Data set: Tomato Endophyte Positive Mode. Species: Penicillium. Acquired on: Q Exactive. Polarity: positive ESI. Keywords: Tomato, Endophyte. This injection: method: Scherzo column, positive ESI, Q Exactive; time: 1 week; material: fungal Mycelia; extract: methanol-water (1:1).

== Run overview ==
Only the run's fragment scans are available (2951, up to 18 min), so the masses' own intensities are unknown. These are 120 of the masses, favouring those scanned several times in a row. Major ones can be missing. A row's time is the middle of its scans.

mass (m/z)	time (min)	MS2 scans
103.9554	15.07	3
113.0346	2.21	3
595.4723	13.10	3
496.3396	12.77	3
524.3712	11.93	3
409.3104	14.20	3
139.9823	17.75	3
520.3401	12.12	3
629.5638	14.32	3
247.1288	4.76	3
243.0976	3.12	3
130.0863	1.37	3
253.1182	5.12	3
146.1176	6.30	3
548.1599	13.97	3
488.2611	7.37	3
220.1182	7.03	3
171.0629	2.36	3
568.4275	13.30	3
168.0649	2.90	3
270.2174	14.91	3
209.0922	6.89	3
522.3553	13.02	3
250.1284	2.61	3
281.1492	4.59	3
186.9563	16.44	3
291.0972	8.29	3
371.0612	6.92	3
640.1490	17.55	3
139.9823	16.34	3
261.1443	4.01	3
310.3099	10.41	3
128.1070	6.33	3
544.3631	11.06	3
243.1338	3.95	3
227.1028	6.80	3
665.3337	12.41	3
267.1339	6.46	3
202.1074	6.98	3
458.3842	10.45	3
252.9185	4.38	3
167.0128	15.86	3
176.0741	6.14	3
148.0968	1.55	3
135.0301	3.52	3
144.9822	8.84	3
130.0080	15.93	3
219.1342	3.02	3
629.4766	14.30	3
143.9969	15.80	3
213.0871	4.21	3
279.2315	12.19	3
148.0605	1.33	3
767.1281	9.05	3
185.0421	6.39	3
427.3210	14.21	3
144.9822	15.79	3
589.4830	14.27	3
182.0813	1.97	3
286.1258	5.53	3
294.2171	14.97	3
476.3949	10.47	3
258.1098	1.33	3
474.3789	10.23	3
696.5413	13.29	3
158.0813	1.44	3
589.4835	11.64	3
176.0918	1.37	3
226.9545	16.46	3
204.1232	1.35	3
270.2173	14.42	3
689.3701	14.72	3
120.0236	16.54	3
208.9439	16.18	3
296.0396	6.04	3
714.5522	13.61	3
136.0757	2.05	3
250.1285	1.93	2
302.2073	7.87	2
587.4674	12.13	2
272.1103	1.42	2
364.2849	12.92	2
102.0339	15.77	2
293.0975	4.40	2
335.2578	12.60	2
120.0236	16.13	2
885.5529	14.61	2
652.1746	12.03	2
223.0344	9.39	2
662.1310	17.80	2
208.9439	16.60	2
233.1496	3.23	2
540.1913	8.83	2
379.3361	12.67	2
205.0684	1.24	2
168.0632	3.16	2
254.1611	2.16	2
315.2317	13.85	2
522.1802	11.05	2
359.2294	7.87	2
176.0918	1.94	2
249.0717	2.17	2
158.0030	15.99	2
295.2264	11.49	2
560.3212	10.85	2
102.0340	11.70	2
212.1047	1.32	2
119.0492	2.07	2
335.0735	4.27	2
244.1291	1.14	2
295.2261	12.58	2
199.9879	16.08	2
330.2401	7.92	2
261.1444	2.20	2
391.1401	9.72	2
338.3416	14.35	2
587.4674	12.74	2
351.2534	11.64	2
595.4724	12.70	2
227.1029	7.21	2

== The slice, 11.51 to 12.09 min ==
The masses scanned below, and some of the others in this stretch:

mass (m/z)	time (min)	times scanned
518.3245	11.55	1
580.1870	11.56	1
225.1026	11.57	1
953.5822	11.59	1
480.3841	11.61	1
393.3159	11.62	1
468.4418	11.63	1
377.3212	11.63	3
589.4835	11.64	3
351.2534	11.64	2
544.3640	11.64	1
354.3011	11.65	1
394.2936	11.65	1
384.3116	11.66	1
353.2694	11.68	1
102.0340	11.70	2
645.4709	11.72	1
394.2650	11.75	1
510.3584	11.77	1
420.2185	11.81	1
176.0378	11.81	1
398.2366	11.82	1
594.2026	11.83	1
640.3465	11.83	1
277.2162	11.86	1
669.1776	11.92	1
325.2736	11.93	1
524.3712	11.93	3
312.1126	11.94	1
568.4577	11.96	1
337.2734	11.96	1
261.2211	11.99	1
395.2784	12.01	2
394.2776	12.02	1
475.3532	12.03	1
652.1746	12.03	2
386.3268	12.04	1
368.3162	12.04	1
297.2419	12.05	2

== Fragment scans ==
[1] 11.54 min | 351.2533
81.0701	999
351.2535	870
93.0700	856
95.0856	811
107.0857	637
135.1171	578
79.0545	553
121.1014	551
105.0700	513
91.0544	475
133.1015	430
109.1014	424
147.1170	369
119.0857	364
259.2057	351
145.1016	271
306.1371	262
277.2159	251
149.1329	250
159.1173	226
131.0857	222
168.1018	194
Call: Formula only (level 4): ion C21H35O4+; adduct uncertain.
Assigned peaks:
- 79.0545 = C6H7+
- 81.0701 = C6H9+
- 91.0544 = C7H7+
- 93.0700 = C7H9+
- 95.0856 = C7H11+
- 105.0700 = C8H9+
- 107.0857 = C8H11+
- 109.1014 = C8H13+
- 119.0857 = C9H11+
- 121.1014 = C9H13+
- 131.0857 = C10H11+
- 133.1015 = C10H13+
- 135.1171 = C10H15+
- 145.1016 = C11H13+
- 147.1170 = C11H15+
- 149.1329 = C11H17+
- 159.1173 = C12H15+
- 259.2057 = C18H27O+ (C3H8O3 lost)
- 277.2159 = C18H29O2+ (C3H6O2 lost)
- 351.2535 = C21H35O4+ (precursor)

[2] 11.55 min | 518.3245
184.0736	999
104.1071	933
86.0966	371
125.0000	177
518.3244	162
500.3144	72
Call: Level 3: LPC 18:3 | C26H48NO7P | [M+H]+. Double-bond position and branching are not determined.
Assigned peaks:
- 86.0966 = C5H12N+
- 104.1071 = C5H14NO+
- 125.0000 = C2H6O4P+
- 184.0736 = C5H15NO4P+
- 500.3144 = C26H47NO6P+ (H2O lost)
- 518.3244 = C26H49NO7P+ (precursor)

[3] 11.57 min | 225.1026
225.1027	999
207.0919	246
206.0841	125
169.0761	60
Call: The ion is C14H13N2O+. (p = 1.00).
Assigned peaks:
- 169.0761 = C11H9N2+ (C3H4O lost)
- 206.0841 = C14H10N2+•
- 207.0919 = C14H11N2+ (H2O lost)
- 225.1027 = C14H13N2O+ (precursor)

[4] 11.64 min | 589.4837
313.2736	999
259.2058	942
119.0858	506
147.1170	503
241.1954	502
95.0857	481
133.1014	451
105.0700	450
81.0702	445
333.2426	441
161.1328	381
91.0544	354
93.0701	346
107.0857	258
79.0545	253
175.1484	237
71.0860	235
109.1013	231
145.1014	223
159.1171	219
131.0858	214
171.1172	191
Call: C37H65O5+; most likely C37H64O5 as [M+H]+. No structure assigned. (p = 0.92). Likely class: Glycerolipids.
Assigned peaks:
- 71.0860 = C5H11+
- 79.0545 = C6H7+
- 81.0702 = C6H9+
- 91.0544 = C7H7+
- 93.0701 = C7H9+
- 95.0857 = C7H11+
- 105.0700 = C8H9+
- 107.0857 = C8H11+
- 109.1013 = C8H13+
- 119.0858 = C9H11+
- 131.0858 = C10H11+
- 133.1014 = C10H13+
- 145.1014 = C11H13+
- 147.1170 = C11H15+
- 159.1171 = C12H15+
- 161.1328 = C12H17+
- 171.1172 = C13H15+
- 175.1484 = C13H19+
- 241.1954 = C18H25+
- 259.2058 = C18H27O+
- 313.2736 = C19H37O3+
- 333.2426 = C21H33O3+

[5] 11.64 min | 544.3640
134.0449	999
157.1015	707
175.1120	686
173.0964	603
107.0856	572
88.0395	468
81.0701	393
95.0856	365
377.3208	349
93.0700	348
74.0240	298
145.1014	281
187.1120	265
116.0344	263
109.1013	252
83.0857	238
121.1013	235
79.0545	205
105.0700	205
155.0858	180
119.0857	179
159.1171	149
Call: C32H50NO6+; most likely C32H49NO6 as [M+H]+. No structure assigned. (p = 0.90).
Assigned peaks:
- 74.0240 = C2H4NO2+
- 79.0545 = C6H7+
- 81.0701 = C6H9+
- 83.0857 = C6H11+
- 88.0395 = C3H6NO2+
- 93.0700 = C7H9+
- 95.0856 = C7H11+
- 105.0700 = C8H9+
- 107.0856 = C8H11+
- 109.1013 = C8H13+
- 116.0344 = C4H6NO3+
- 119.0857 = C9H11+
- 121.1013 = C9H13+
- 134.0449 = C4H8NO4+
- 145.1014 = C11H13+
- 155.0858 = C12H11+
- 157.1015 = C12H13+
- 159.1171 = C12H15+
- 173.0964 = C12H13O+
- 175.1120 = C12H15O+
- 187.1120 = C13H15O+
- 377.3208 = C28H41+

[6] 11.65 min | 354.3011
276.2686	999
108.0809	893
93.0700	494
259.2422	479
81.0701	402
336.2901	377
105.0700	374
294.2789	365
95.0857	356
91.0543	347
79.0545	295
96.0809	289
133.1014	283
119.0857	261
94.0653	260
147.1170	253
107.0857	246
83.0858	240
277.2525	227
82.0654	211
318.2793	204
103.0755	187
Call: The ion is C21H40NO3+. (p = 1.00).
Assigned peaks:
- 79.0545 = C6H7+
- 81.0701 = C6H9+
- 82.0654 = C5H8N+
- 83.0858 = C6H11+
- 91.0543 = C7H7+
- 93.0700 = C7H9+
- 94.0653 = C6H8N+
- 95.0857 = C7H11+
- 96.0809 = C6H10N+
- 103.0755 = C5H11O2+
- 105.0700 = C8H9+
- 107.0857 = C8H11+
- 108.0809 = C7H10N+
- 119.0857 = C9H11+
- 133.1014 = C10H13+
- 147.1170 = C11H15+
- 259.2422 = C19H31+
- 276.2686 = C19H34N+ (C2H6O3 lost)
- 277.2525 = C19H33O+ (C2H7NO2 lost)
- 294.2789 = C19H36NO+ (C2H4O2 lost)
- 318.2793 = C21H36NO+ (2 H2O lost)
- 336.2901 = C21H38NO2+ (H2O lost)

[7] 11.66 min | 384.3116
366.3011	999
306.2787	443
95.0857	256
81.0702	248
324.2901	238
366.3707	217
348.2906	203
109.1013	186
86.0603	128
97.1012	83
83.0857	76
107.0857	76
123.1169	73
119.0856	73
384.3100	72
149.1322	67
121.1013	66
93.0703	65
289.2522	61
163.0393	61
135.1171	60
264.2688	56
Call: The ion is C22H42NO4+. (p = 1.00).
Assigned peaks:
- 81.0702 = C6H9+
- 83.0857 = C6H11+
- 86.0603 = C4H8NO+
- 93.0703 = C7H9+
- 95.0857 = C7H11+
- 97.1012 = C7H13+
- 107.0857 = C8H11+
- 109.1013 = C8H13+
- 119.0856 = C9H11+
- 121.1013 = C9H13+
- 123.1169 = C9H15+
- 135.1171 = C10H15+
- 149.1322 = C11H17+
- 264.2688 = C18H34N+
- 289.2522 = C20H33O+
- 306.2787 = C20H36NO+ (C2H6O3 lost)
- 324.2901 = C20H38NO2+ (C2H4O2 lost)
- 348.2906 = C22H38NO2+ (2 H2O lost)
- 366.3011 = C22H40NO3+ (H2O lost)
- 384.3100 = C22H42NO4+ (precursor)

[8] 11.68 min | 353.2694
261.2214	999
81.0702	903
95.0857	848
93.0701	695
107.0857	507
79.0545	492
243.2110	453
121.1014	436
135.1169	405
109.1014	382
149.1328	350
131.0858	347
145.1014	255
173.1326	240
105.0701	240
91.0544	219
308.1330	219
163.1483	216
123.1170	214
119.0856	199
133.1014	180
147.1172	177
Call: Lipid MG 18:3 (C21H36O4, [M+H]+); chains and positions are not fixed. (p = 0.92).
Assigned peaks:
- 79.0545 = C6H7+
- 81.0702 = C6H9+
- 91.0544 = C7H7+
- 93.0701 = C7H9+
- 95.0857 = C7H11+
- 105.0701 = C8H9+
- 107.0857 = C8H11+
- 109.1014 = C8H13+
- 119.0856 = C9H11+
- 121.1014 = C9H13+
- 123.1170 = C9H15+
- 131.0858 = C10H11+
- 133.1014 = C10H13+
- 135.1169 = C10H15+
- 145.1014 = C11H13+
- 147.1172 = C11H15+
- 149.1328 = C11H17+
- 163.1483 = C12H19+
- 173.1326 = C13H17+
- 243.2110 = C18H27+
- 261.2214 = C18H29O+ (C3H8O3 lost)

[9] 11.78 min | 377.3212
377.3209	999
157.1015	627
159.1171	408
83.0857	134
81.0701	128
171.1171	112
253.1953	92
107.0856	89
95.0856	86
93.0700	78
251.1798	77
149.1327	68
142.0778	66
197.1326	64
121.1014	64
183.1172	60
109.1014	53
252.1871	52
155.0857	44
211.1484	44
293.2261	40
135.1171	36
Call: The ion is C28H41+. (p = 0.99).
Assigned peaks:
- 81.0701 = C6H9+
- 83.0857 = C6H11+
- 93.0700 = C7H9+
- 95.0856 = C7H11+
- 107.0856 = C8H11+
- 109.1014 = C8H13+
- 121.1014 = C9H13+
- 135.1171 = C10H15+
- 142.0778 = C11H10+•
- 149.1327 = C11H17+
- 155.0857 = C12H11+
- 157.1015 = C12H13+
- 159.1171 = C12H15+
- 171.1171 = C13H15+
- 183.1172 = C14H15+
- 197.1326 = C15H17+
- 211.1484 = C16H19+
- 251.1798 = C19H23+
- 253.1953 = C19H25+
- 293.2261 = C22H29+ (C6H12 lost)
- 377.3209 = C28H41+ (precursor)
Chance of each structure for C28H44O2 [M+H-2H2O]+:
- CC1=C(C=CC2=CCCC3(C)C2CCC3C(C)C=CC(C)C(C)C)CC(O)CC1O (0.06)
- CC(C)C(C)C=CC(C)C1CCC2C3=C(CCC21C)C1(C)CCC(O)CC1(O)C=C3 (in silico) (0.05)
- something else (0.89)

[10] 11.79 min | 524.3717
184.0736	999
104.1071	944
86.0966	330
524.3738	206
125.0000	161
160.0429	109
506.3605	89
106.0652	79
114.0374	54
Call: [M+H]+ of LPC 18:0, C26H54NO7P (rule-based lipid annotation).
Assigned peaks:
- 86.0966 = C5H12N+
- 104.1071 = C5H14NO+
- 106.0652 = C7H8N+
- 125.0000 = C2H6O4P+
- 184.0736 = C5H15NO4P+
- 506.3605 = C26H53NO6P+ (H2O lost)
- 524.3738 = C26H55NO7P+ (precursor)

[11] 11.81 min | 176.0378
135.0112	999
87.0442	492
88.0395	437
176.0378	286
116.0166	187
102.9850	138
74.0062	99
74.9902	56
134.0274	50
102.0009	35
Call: The ion is C6H10NO3S+. (p = 1.00). Likely class: Carboxylic acids and derivatives.
Assigned peaks:
- 74.0062 = C2H4NS+
- 74.9902 = C2H3OS+
- 87.0442 = C4H7O2+ (C2H3NOS lost)
- 88.0395 = C3H6NO2+ (C3H4OS lost)
- 102.9850 = C3H3O2S+ (C3H7NO lost)
- 116.0166 = C4H6NOS+ (C2H4O2 lost)
- 134.0274 = C4H8NO2S+ (C2H2O lost)
- 135.0112 = C4H7O3S+ (C2H3N lost)
- 176.0378 = C6H10NO3S+ (precursor)

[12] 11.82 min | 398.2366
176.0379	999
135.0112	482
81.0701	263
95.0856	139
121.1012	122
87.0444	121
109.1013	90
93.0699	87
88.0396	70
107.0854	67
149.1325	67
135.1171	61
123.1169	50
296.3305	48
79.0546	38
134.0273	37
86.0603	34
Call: Best ion formula, uncertain: C21H36NO4S+. (p = 0.51).
Assigned peaks:
- 81.0701 = C6H9+
- 87.0444 = C4H7O2+
- 88.0396 = C3H6NO2+
- 93.0699 = C7H9+
- 95.0856 = C7H11+
- 107.0854 = C8H11+
- 109.1013 = C8H13+
- 121.1012 = C9H13+
- 123.1169 = C9H15+
- 135.0112 = C4H7O3S+
- 135.1171 = C10H15+
- 149.1325 = C11H17+
- 176.0379 = C6H10NO3S+

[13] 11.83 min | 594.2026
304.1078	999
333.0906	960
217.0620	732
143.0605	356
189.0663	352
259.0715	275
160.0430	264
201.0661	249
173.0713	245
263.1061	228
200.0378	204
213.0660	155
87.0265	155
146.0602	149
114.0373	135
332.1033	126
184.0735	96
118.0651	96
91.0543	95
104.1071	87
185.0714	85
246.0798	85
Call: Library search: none. Formula: undetermined. By mass alone: 143.0605 C9H7N2+, 118.0651 C8H8N+, 104.1071 C5H14NO+, 91.0543 C7H7+.

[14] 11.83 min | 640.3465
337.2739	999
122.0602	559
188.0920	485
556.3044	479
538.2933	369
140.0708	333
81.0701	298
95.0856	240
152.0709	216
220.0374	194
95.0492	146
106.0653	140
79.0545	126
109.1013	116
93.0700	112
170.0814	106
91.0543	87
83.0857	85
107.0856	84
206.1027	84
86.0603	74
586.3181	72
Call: C29H55NO12P+; most likely C29H54NO12P as [M+H]+. No structure assigned. (p = 0.93).
Assigned peaks:
- 79.0545 = C6H7+
- 81.0701 = C6H9+
- 83.0857 = C6H11+
- 86.0603 = C4H8NO+
- 91.0543 = C7H7+
- 93.0700 = C7H9+
- 95.0492 = C6H7O+
- 95.0856 = C7H11+
- 106.0653 = C7H8N+
- 107.0856 = C8H11+
- 109.1013 = C8H13+
- 122.0602 = C7H8NO+
- 140.0708 = C7H10NO2+
- 152.0709 = C8H10NO2+
- 170.0814 = C8H12NO3+
- 188.0920 = C8H14NO4+
- 206.1027 = C8H16NO5+
- 220.0374 = C7H11NO5P+
- 337.2739 = C21H37O3+
- 538.2933 = C28H45NO7P+
- 556.3044 = C28H47NO8P+
Chance of each structure for C29H54NO12P [M+H]+:
- CCCCCC=CCC=CCCCCCCCC(=O)OCC(O)COP(=O)(O)OCCNCC1(O)OCC(O)C(O)C1O (0.39)
- CCCCCC=CCC=CCCCCCCCC(=O)OC(CO)COP(=O)(O)OCCNCC1(O)OCC(O)C(O)C1O (0.27)
- Hexosyl LPE 18:2, CCCCCC=CCC=CCCCCCCCC(=O)OC(CO)COP(=O)(O)OCCNC1OC(CO)C(O)C(O)C1O (0.06)
- something else (0.28)

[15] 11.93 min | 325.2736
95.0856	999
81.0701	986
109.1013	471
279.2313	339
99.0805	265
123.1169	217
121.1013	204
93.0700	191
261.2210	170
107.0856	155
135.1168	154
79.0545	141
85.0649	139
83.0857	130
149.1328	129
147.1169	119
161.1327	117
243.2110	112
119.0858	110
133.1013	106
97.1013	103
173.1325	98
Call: C20H37O3+; most likely C20H36O3 as [M+H]+. No structure assigned. (p = 0.86). Likely class: Fatty Acyls.
Assigned peaks:
- 79.0545 = C6H7+
- 81.0701 = C6H9+
- 83.0857 = C6H11+
- 85.0649 = C5H9O+
- 93.0700 = C7H9+
- 95.0856 = C7H11+
- 97.1013 = C7H13+
- 99.0805 = C6H11O+
- 107.0856 = C8H11+
- 109.1013 = C8H13+
- 119.0858 = C9H11+
- 121.1013 = C9H13+
- 123.1169 = C9H15+
- 133.1013 = C10H13+
- 135.1168 = C10H15+
- 147.1169 = C11H15+
- 149.1328 = C11H17+
- 161.1327 = C12H17+
- 173.1325 = C13H17+
- 243.2110 = C18H27+
- 261.2210 = C18H29O+
- 279.2313 = C18H31O2+ (C2H6O lost)

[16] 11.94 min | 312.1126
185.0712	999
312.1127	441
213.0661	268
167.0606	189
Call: C20H14N3O+; most likely C20H13N3O as [M+H]+. No structure assigned. (p = 0.99).
Assigned peaks:
- 167.0606 = C11H7N2+
- 185.0712 = C11H9N2O+
- 312.1127 = C20H14N3O+ (precursor)
Chance of each structure for C20H13N3O [M+H]+:
- (1H-Indol-3-yl)(9H-pyrido[3,4-b]indol-1-yl)methanone, O=C(c1c[nH]c2ccccc12)c1nccc2c1[nH]c1ccccc12 (0.16)
- Marinoquinoline F, O=C(c1c[nH]c2ccccc12)c1nc2ccccc2c2cc[nH]c12 (0.10)
- something else (0.74)

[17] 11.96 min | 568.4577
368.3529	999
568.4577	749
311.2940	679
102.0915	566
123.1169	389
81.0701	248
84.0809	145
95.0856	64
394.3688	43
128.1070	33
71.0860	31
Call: The ion is C33H62NO6+. (p = 0.99). Likely class: Fatty Acyls.
Assigned peaks:
- 81.0701 = C6H9+
- 84.0809 = C5H10N+
- 95.0856 = C7H11+
- 102.0915 = C5H12NO+
- 123.1169 = C9H15+
- 311.2940 = C20H39O2+
- 368.3529 = C23H46NO2+
- 394.3688 = C25H48NO2+
- 568.4577 = C33H62NO6+ (precursor)

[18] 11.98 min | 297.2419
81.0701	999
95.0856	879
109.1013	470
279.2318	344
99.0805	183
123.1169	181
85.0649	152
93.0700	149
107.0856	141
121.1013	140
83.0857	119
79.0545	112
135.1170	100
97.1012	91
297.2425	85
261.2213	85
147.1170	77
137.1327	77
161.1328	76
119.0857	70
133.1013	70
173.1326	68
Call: The ion is C18H33O3+. (p = 1.00).
Assigned peaks:
- 79.0545 = C6H7+
- 81.0701 = C6H9+
- 83.0857 = C6H11+
- 85.0649 = C5H9O+
- 93.0700 = C7H9+
- 95.0856 = C7H11+
- 97.1012 = C7H13+
- 99.0805 = C6H11O+
- 107.0856 = C8H11+
- 109.1013 = C8H13+
- 119.0857 = C9H11+
- 121.1013 = C9H13+
- 123.1169 = C9H15+
- 133.1013 = C10H13+
- 135.1170 = C10H15+
- 137.1327 = C10H17+
- 147.1170 = C11H15+
- 161.1328 = C12H17+
- 261.2213 = C18H29O+ (2 H2O lost)
- 279.2318 = C18H31O2+ (H2O lost)
- 297.2425 = C18H33O3+ (precursor)

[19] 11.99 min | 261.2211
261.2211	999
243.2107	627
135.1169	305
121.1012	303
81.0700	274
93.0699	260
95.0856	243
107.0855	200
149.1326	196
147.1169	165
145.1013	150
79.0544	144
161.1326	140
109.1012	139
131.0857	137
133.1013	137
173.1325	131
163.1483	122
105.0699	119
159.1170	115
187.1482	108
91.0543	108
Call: The ion is C18H29O+. (p = 1.00). Likely class: Fatty Acyls.
Assigned peaks:
- 79.0544 = C6H7+
- 81.0700 = C6H9+
- 91.0543 = C7H7+
- 93.0699 = C7H9+
- 95.0856 = C7H11+
- 105.0699 = C8H9+
- 107.0855 = C8H11+
- 109.1012 = C8H13+
- 121.1012 = C9H13+
- 131.0857 = C10H11+
- 133.1013 = C10H13+
- 135.1169 = C10H15+
- 145.1013 = C11H13+
- 147.1169 = C11H15+
- 149.1326 = C11H17+
- 159.1170 = C12H15+
- 161.1326 = C12H17+
- 163.1483 = C12H19+ (C6H10O lost)
- 173.1325 = C13H17+ (C5H12O lost)
- 187.1482 = C14H19+ (C4H10O lost)
- 243.2107 = C18H27+ (H2O lost)
- 261.2211 = C18H29O+ (precursor)

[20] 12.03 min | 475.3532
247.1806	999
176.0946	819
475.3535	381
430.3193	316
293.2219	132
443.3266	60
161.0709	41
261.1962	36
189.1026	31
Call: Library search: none. Tentative formulas, best first: C28H47N2O4+ 0.84. The first would be C28H46N2O4 as [M+H]+. Assuming C28H47N2O4+: assigned ions: 443.3266 C27H43N2O3+, 293.2219 C17H29N2O2+, 247.1806 C15H23N2O+, 161.0709 C9H9N2O+.

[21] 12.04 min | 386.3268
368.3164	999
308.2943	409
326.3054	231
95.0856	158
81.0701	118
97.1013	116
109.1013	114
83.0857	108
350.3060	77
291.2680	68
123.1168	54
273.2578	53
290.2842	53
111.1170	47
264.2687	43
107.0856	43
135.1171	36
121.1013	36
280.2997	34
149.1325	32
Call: The ion is C22H44NO4+. (p = 1.00).
Assigned peaks:
- 81.0701 = C6H9+
- 83.0857 = C6H11+
- 95.0856 = C7H11+
- 97.1013 = C7H13+
- 107.0856 = C8H11+
- 109.1013 = C8H13+
- 111.1170 = C8H15+
- 123.1168 = C9H15+
- 264.2687 = C18H34N+
- 273.2578 = C20H33+
- 290.2842 = C20H36N+
- 291.2680 = C20H35O+
- 308.2943 = C20H38NO+ (C2H6O3 lost)
- 326.3054 = C20H40NO2+ (C2H4O2 lost)
- 350.3060 = C22H40NO2+ (2 H2O lost)
- 368.3164 = C22H42NO3+ (H2O lost)

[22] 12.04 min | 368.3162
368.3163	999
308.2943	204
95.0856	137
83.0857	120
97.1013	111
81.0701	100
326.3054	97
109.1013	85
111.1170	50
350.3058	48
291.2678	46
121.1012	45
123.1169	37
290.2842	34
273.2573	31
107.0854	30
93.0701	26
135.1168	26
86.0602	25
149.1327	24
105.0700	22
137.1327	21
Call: The ion is C22H42NO3+. (p = 1.00).
Assigned peaks:
- 81.0701 = C6H9+
- 83.0857 = C6H11+
- 86.0602 = C4H8NO+
- 93.0701 = C7H9+
- 95.0856 = C7H11+
- 97.1013 = C7H13+
- 105.0700 = C8H9+
- 107.0854 = C8H11+
- 109.1013 = C8H13+
- 111.1170 = C8H15+
- 121.1012 = C9H13+
- 123.1169 = C9H15+
- 135.1168 = C10H15+
- 137.1327 = C10H17+
- 149.1327 = C11H17+
- 273.2573 = C20H33+
- 290.2842 = C20H36N+ (C2H6O3 lost)
- 291.2678 = C20H35O+ (C2H7NO2 lost)
- 308.2943 = C20H38NO+ (C2H4O2 lost)
- 326.3054 = C20H40NO2+ (C2H2O lost)
- 350.3058 = C22H40NO2+ (H2O lost)
- 368.3163 = C22H42NO3+ (precursor)

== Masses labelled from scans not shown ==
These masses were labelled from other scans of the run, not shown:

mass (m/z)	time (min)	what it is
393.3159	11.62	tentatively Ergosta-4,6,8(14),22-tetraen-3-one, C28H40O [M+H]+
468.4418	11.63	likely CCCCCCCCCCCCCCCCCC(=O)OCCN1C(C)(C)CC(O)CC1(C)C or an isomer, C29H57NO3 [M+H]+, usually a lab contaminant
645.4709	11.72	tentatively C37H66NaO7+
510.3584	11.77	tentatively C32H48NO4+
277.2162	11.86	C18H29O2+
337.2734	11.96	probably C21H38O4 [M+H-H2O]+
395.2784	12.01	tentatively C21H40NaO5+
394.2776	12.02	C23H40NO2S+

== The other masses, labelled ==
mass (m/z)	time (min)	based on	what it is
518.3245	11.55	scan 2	LPC 18:3, C26H48NO7P [M+H]+
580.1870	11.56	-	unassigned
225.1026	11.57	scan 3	C14H13N2O+
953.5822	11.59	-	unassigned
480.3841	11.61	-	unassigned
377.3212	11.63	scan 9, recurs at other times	C28H41+ (perhaps background, or a peak's tail)
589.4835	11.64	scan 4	probably C37H64O5 [M+H]+
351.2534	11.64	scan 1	C21H35O4+
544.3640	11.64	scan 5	probably C32H49NO6 [M+H]+
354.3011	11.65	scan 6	C21H40NO3+
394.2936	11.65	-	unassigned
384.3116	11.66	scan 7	C22H42NO4+
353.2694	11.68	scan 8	MG 18:3, C21H36O4 [M+H]+
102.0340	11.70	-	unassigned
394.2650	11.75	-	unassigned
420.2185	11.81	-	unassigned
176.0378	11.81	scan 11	C6H10NO3S+
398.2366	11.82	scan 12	tentatively C21H36NO4S+
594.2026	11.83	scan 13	unassigned
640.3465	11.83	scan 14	probably C29H54NO12P [M+H]+
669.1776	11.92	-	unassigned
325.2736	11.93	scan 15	probably C20H36O3 [M+H]+
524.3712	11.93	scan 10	LPC 18:0, C26H54NO7P [M+H]+
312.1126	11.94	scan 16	probably C20H13N3O [M+H]+
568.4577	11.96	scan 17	C33H62NO6+
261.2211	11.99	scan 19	C18H29O+
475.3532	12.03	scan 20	unassigned
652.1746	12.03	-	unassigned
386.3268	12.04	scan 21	C22H44NO4+
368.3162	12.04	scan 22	C22H42NO3+
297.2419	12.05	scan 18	C18H33O3+